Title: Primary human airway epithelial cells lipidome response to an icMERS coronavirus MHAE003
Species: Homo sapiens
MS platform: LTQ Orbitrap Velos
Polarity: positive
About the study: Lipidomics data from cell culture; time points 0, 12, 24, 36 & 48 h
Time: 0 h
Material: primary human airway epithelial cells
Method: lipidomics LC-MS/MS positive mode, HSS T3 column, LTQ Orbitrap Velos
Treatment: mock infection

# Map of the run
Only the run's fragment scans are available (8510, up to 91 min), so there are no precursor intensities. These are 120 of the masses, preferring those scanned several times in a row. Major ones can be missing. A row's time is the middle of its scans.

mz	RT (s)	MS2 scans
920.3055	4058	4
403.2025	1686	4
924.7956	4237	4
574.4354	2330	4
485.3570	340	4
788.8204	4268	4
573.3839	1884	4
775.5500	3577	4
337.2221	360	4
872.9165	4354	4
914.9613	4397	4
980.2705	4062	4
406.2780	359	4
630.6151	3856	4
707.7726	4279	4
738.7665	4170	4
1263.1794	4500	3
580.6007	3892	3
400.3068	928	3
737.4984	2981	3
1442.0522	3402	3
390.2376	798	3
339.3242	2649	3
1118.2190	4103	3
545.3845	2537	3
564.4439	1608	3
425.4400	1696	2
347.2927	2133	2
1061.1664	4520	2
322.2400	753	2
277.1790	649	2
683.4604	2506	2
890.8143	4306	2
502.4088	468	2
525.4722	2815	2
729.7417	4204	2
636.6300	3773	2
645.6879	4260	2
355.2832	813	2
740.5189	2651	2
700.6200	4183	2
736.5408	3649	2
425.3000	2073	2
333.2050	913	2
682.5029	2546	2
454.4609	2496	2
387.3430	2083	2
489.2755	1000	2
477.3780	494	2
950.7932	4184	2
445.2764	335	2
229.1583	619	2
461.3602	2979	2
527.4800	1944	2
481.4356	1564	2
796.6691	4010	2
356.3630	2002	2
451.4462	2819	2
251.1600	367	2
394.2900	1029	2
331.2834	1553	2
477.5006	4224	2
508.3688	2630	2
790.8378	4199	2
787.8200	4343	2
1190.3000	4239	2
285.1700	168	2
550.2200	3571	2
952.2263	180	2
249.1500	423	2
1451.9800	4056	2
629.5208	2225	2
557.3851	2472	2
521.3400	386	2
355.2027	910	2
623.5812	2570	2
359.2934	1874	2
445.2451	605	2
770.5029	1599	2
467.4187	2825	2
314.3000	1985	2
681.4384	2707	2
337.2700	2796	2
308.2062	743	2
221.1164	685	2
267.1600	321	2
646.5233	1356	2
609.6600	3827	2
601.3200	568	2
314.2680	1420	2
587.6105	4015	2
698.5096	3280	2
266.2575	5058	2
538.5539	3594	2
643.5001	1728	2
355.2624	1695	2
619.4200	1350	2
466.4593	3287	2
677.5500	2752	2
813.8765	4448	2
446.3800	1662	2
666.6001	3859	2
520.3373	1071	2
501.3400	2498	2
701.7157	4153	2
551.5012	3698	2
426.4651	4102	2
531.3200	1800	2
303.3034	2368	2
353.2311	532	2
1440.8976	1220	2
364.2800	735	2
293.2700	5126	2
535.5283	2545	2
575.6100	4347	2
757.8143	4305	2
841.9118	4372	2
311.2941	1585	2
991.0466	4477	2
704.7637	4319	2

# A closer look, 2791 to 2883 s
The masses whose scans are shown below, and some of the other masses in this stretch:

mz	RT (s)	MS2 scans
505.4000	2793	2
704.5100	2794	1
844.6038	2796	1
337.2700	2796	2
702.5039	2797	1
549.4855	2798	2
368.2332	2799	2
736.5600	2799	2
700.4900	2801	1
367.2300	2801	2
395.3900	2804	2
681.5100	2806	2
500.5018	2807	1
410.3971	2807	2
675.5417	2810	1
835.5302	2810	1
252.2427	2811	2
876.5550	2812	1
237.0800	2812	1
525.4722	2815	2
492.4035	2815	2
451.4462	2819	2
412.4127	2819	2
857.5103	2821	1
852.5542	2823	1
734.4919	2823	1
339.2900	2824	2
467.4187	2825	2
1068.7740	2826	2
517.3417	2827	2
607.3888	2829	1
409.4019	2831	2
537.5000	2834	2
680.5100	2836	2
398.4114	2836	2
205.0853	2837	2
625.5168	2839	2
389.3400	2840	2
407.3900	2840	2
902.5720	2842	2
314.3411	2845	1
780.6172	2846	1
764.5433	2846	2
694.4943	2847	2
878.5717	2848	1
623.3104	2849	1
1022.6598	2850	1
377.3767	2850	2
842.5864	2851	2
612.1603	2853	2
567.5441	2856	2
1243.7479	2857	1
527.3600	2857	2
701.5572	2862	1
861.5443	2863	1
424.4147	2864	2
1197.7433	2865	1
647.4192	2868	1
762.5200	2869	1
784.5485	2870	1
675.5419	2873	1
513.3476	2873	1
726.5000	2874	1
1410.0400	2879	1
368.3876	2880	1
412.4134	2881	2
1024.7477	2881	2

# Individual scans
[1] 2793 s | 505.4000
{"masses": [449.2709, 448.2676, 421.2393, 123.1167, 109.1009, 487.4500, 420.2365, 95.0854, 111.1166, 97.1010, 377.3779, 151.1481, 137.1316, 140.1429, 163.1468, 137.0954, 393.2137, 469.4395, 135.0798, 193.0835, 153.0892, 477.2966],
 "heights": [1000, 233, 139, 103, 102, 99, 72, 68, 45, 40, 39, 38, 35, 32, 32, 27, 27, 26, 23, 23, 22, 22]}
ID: Low-mass fragments fit 123.1167 C9H15+, 109.1009 C8H13+, 95.0854 C7H11+. Formula: undetermined. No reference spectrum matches.

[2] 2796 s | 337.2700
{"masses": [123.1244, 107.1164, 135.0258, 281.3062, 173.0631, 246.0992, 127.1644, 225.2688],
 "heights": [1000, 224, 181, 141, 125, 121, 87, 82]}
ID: The ion is C21H37O3+. This scan alone may not settle the call. Some main peaks are unassigned, so the spectrum may be mixed.

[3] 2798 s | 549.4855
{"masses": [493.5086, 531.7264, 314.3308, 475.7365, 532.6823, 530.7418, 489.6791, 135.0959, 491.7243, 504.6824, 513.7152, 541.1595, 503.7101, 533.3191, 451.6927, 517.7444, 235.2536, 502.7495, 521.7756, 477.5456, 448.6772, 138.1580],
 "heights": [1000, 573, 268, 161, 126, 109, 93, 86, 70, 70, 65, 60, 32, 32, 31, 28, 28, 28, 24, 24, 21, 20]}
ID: The ion is C35H65O4+. This scan alone may not settle the call.

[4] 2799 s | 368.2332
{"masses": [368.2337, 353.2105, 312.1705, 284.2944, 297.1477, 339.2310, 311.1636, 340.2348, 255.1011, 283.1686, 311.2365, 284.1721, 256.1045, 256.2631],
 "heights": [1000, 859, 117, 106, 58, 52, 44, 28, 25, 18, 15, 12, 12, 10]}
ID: Mass differences fit C4H8 to 312.1705. Ranked ion formulas (unconfirmed): C22H30N3O2+ 0.10. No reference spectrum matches.

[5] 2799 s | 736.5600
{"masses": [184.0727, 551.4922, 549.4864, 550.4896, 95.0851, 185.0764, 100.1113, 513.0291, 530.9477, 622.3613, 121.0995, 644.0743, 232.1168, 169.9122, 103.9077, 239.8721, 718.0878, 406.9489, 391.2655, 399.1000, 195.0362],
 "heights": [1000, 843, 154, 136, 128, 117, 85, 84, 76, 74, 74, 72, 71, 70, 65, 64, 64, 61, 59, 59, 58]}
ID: Low-mass fragments fit 100.1113 C6H14N+, 95.0851 C7H11+. Formula: undetermined. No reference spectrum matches.

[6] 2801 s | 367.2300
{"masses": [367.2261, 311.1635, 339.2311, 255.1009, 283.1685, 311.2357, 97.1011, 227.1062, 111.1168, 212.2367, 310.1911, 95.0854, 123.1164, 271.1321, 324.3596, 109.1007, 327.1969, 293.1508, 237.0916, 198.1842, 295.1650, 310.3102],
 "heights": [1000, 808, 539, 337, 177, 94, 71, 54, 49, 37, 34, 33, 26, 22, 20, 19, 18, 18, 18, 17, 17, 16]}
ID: Low-mass fragments fit 111.1168 C8H15+, 97.1011 C7H13+. Formula: undetermined. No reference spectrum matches.

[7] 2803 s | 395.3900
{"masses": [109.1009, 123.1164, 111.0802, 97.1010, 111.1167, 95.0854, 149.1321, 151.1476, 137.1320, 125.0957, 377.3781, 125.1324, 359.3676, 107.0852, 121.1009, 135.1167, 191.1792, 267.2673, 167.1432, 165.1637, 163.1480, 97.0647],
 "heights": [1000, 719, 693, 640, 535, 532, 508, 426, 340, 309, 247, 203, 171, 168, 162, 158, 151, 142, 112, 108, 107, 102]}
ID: Ion C26H51O2+, likely [M+H]+ of C26H50O2; structure open.
Peak assignments: 95.0854 C7H11+ | 97.0647 C6H9O+ | 97.1010 C7H13+ | 107.0852 C8H11+ | 109.1009 C8H13+ | 111.0802 C7H11O+ | 111.1167 C8H15+ | 121.1009 C9H13+ | 123.1164 C9H15+ | 125.0957 C8H13O+ | 125.1324 C9H17+ | 135.1167 C10H15+ | 137.1320 C10H17+ | 149.1321 C11H17+ | 151.1476 C11H19+ | 163.1480 C12H19+ | 165.1637 C12H21+ | 167.1432 C11H19O+ | 191.1792 C14H23+ | 267.2673 C18H35O+ (loss of C8H16O) | 359.3676 C26H47+ (loss of 2 H2O) | 377.3781 C26H49O+ (loss of H2O)

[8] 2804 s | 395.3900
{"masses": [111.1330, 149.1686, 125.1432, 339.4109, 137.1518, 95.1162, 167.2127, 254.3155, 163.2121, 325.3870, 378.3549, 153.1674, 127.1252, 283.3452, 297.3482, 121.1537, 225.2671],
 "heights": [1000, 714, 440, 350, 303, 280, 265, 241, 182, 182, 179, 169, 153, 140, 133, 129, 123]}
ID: The ion is C26H51O2+. This scan alone may not settle the call. Some main peaks are unassigned, so the spectrum may be mixed.

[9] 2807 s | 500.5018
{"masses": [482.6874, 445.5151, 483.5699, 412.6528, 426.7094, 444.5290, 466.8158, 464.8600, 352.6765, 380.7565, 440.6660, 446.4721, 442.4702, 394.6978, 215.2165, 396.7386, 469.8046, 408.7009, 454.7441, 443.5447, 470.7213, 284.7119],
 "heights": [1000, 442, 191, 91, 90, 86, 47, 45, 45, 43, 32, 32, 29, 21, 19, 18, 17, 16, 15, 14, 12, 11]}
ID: The ion is C31H66NO3+. This scan alone may not settle the call.

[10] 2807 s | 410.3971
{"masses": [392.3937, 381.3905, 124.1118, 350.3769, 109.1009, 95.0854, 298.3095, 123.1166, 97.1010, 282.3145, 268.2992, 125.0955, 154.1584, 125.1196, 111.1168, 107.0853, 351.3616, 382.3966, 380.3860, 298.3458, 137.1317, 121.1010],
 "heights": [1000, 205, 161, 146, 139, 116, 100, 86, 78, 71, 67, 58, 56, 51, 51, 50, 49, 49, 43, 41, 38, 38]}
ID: Ion C26H52NO2+, likely [M+H]+ of C26H51NO2; structure open.

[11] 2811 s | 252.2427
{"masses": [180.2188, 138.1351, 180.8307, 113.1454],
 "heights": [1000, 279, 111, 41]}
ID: The ion is C15H30N3+. This scan alone may not settle the call. Some main peaks are unassigned, so the spectrum may be mixed.

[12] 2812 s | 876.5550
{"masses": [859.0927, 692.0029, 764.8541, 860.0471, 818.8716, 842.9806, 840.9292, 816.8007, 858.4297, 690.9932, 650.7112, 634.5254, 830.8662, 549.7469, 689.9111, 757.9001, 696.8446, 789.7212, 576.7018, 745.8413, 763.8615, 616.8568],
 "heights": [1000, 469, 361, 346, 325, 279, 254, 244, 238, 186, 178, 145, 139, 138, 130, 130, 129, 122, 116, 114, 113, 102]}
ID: Ion formula probably C50H79NNaO10+. Another ion of the same compound would help confirm this. Some main peaks are unassigned, so the spectrum may be mixed.

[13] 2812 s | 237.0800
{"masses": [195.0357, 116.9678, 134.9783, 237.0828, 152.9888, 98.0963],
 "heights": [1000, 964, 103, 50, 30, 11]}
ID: Reads as inorganic or metal-containing ion.

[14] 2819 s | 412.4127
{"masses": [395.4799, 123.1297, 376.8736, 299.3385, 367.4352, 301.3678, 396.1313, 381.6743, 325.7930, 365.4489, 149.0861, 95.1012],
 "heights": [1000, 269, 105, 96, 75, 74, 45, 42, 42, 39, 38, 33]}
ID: The ion is C26H54NO2+. This scan alone may not settle the call. Some main peaks are unassigned, so the spectrum may be mixed.

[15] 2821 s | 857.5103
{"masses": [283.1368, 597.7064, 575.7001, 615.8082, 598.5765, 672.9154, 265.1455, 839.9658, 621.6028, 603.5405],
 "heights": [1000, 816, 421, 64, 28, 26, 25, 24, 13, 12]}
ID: Ion formula probably C43H79NaO13P+. This scan alone may not settle the call. Some main peaks are unassigned, so the spectrum may be mixed.

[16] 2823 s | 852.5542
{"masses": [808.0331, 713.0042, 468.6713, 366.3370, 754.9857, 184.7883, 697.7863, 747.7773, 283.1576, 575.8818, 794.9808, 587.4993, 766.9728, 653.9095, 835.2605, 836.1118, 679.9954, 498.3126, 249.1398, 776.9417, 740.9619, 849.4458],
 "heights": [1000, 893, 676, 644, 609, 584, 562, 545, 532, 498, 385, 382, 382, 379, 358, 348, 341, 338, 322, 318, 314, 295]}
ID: Ion formula probably C43H83NO13P+. Another ion of the same compound would help confirm this. Some main peaks are unassigned, so the spectrum may be mixed.

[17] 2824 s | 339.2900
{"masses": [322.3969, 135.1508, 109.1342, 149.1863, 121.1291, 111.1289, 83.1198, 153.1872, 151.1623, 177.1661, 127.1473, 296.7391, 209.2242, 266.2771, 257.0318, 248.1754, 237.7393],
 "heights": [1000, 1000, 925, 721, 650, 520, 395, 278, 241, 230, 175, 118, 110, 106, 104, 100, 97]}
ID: The ion is C21H39O3+. This scan alone may not settle the call. Some main peaks are unassigned, so the spectrum may be mixed.

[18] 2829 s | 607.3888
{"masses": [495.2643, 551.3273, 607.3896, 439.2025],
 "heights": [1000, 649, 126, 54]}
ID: Ion formula probably C38H56O4P+.
Peak assignments: 439.2025 C26H32O4P+ (loss of C12H24) | 495.2643 C30H40O4P+ (loss of C8H16) | 551.3273 C34H48O4P+ (loss of C4H8) | 607.3896 C38H56O4P+ (precursor)
Candidates for C38H55O4P [M+H]+, with the chance of each: CC(C)(C)c1ccc(OP(=O)(Oc2ccc(C(C)(C)C)cc2C(C)(C)C)Oc2ccc(C(C)(C)C)cc2C(C)(C)C)cc1 (in silico) (0.14) | other (0.86)

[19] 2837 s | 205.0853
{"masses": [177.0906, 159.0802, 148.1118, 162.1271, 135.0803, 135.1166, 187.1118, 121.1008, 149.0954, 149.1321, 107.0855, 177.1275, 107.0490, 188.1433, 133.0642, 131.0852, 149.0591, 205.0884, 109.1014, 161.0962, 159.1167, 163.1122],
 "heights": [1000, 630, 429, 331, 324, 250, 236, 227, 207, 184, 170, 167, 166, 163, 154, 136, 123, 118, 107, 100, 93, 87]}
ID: Ion formula probably C12H13O3+.
Peak assignments: 107.0490 C7H7O+ (loss of C5H6O2) | 107.0855 C8H11+ (loss of C4H2O3) | 121.1008 C9H13+ (loss of C3O3) | 131.0852 C10H11+ (loss of C2H2O3) | 133.0642 C9H9O+ (loss of C3H4O2) | 135.0803 C9H11O+ (loss of C3H2O2) | 149.0591 C9H9O2+ (loss of C3H4O) | 149.0954 C10H13O+ (loss of C2O2) | 159.0802 C11H11O+ (loss of CH2O2) | 161.0962 C11H13O+ (loss of CO2) | 177.0906 C11H13O2+ (loss of CO)

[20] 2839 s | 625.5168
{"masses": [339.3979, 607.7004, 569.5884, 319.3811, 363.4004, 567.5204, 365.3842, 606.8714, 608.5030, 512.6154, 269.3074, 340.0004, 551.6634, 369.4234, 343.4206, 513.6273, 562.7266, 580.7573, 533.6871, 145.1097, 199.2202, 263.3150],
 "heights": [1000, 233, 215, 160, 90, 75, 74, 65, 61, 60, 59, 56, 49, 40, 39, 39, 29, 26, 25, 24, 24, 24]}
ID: Ion C41H69O4+, likely [M+H-H2O]+ of C41H70O5; structure open. Likely class: Glycerolipids. This scan alone may not settle the call.
Peak assignments: 339.3979 C24H51+

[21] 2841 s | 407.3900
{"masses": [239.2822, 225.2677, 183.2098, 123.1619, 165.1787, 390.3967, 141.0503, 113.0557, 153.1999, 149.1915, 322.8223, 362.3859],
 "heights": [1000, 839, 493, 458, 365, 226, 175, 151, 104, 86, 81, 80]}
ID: The ion is C27H51O2+. This scan alone may not settle the call. Some main peaks are unassigned, so the spectrum may be mixed.

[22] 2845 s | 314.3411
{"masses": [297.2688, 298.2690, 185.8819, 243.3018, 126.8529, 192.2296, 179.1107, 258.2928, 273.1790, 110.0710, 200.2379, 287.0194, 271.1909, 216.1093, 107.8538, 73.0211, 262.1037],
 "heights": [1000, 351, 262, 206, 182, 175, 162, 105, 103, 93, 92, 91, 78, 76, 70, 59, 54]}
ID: Ion formula probably C20H44NO+. This scan alone may not settle the call. Some main peaks are unassigned, so the spectrum may be mixed.

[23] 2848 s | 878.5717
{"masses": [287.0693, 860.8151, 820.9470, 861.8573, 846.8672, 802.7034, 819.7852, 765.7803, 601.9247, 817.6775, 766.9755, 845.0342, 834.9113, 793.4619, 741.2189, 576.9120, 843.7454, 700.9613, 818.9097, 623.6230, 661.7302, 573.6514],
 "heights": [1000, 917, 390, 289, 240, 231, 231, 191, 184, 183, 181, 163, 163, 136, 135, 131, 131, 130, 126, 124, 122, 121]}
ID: Ion formula probably C45H85NO13P+. Some main peaks are unassigned, so the spectrum may be mixed.

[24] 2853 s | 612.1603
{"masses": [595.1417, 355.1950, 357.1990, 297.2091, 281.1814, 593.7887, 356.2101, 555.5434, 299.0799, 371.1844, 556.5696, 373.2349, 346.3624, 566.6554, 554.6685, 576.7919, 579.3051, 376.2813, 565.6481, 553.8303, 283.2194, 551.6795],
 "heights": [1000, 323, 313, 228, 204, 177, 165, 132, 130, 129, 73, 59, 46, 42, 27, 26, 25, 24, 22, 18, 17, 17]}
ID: Reads as siloxane background ion. This scan alone may not settle the call.

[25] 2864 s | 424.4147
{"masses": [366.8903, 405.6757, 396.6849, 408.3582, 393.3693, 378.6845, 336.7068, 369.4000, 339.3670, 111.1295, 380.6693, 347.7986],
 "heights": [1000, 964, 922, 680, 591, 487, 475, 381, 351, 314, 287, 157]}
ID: Ion formula probably C27H54NO2+. This scan alone may not settle the call. Some main peaks are unassigned, so the spectrum may be mixed.

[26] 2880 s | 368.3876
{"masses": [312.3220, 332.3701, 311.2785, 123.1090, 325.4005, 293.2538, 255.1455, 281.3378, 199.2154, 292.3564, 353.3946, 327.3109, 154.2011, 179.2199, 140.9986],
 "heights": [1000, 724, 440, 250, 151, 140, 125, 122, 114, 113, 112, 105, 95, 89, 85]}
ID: Ion formula probably C24H50NO+. Some main peaks are unassigned, so the spectrum may be mixed.

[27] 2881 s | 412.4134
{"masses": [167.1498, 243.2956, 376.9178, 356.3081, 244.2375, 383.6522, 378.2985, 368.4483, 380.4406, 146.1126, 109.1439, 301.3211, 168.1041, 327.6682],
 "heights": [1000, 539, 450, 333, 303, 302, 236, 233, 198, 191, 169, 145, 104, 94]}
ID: Ion formula probably C26H54NO2+. Some main peaks are unassigned, so the spectrum may be mixed.

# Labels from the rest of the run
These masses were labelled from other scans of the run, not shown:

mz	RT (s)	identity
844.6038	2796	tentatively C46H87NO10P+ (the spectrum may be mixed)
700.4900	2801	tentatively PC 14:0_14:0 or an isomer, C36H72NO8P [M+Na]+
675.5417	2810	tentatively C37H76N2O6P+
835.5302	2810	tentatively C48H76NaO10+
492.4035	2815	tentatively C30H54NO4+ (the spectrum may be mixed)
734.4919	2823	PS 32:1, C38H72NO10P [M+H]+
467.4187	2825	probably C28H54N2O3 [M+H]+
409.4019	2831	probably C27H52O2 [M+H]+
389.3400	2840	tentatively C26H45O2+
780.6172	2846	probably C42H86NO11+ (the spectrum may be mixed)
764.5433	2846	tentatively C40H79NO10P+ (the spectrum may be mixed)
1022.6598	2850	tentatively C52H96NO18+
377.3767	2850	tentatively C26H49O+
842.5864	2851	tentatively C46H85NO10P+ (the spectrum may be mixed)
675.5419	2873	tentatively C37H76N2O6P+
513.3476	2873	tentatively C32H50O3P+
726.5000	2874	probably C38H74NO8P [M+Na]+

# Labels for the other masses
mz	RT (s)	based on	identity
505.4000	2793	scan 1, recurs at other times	unknown (perhaps background, or a peak's tail)
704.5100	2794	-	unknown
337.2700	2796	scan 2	probably C21H37O3+ (the spectrum may be mixed)
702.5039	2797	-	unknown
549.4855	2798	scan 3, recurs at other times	probably C35H65O4+ (perhaps background, or a peak's tail)
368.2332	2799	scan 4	unknown
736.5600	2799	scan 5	unknown
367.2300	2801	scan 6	unknown
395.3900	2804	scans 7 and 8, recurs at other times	probably C26H50O2 [M+H]+ (perhaps background, or a peak's tail)
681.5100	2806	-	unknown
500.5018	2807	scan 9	probably C31H66NO3+
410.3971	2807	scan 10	probably C26H51NO2 [M+H]+
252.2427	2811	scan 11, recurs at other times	probably C15H30N3+ (the spectrum may be mixed) (perhaps background, or a peak's tail)
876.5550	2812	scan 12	tentatively C50H79NNaO10+ (the spectrum may be mixed)
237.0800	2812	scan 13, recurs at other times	probably an inorganic or metal-containing ion (perhaps background, or a peak's tail)
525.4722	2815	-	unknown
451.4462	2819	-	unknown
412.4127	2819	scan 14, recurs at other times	probably C26H54NO2+ (the spectrum may be mixed) (perhaps background, or a peak's tail)
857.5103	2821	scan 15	tentatively C43H79NaO13P+ (the spectrum may be mixed)
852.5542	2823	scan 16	tentatively C43H83NO13P+ (the spectrum may be mixed)
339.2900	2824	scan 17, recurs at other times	probably C21H39O3+ (the spectrum may be mixed) (perhaps background, or a peak's tail)
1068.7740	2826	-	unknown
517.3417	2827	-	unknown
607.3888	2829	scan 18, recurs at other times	tentatively C38H56O4P+ (perhaps background, or a peak's tail)
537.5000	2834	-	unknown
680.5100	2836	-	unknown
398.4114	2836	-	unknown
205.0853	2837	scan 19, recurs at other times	tentatively C12H13O3+ (perhaps background, or a peak's tail)
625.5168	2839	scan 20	probably C41H70O5 [M+H-H2O]+
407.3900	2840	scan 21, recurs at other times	probably C27H51O2+ (the spectrum may be mixed) (perhaps background, or a peak's tail)
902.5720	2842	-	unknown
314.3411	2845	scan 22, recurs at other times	tentatively C20H44NO+ (the spectrum may be mixed) (perhaps background, or a peak's tail)
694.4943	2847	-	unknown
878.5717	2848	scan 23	tentatively C45H85NO13P+ (the spectrum may be mixed)
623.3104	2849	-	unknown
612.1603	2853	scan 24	probably a siloxane background ion
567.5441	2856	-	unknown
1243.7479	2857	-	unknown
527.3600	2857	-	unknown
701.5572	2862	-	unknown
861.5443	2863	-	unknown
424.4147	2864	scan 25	tentatively C27H54NO2+ (the spectrum may be mixed)
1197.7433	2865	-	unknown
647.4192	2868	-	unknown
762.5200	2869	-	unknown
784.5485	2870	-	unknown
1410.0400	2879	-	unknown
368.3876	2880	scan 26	tentatively C24H50NO+ (the spectrum may be mixed)
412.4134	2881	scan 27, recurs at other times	tentatively C26H54NO2+ (the spectrum may be mixed) (perhaps background, or a peak's tail)
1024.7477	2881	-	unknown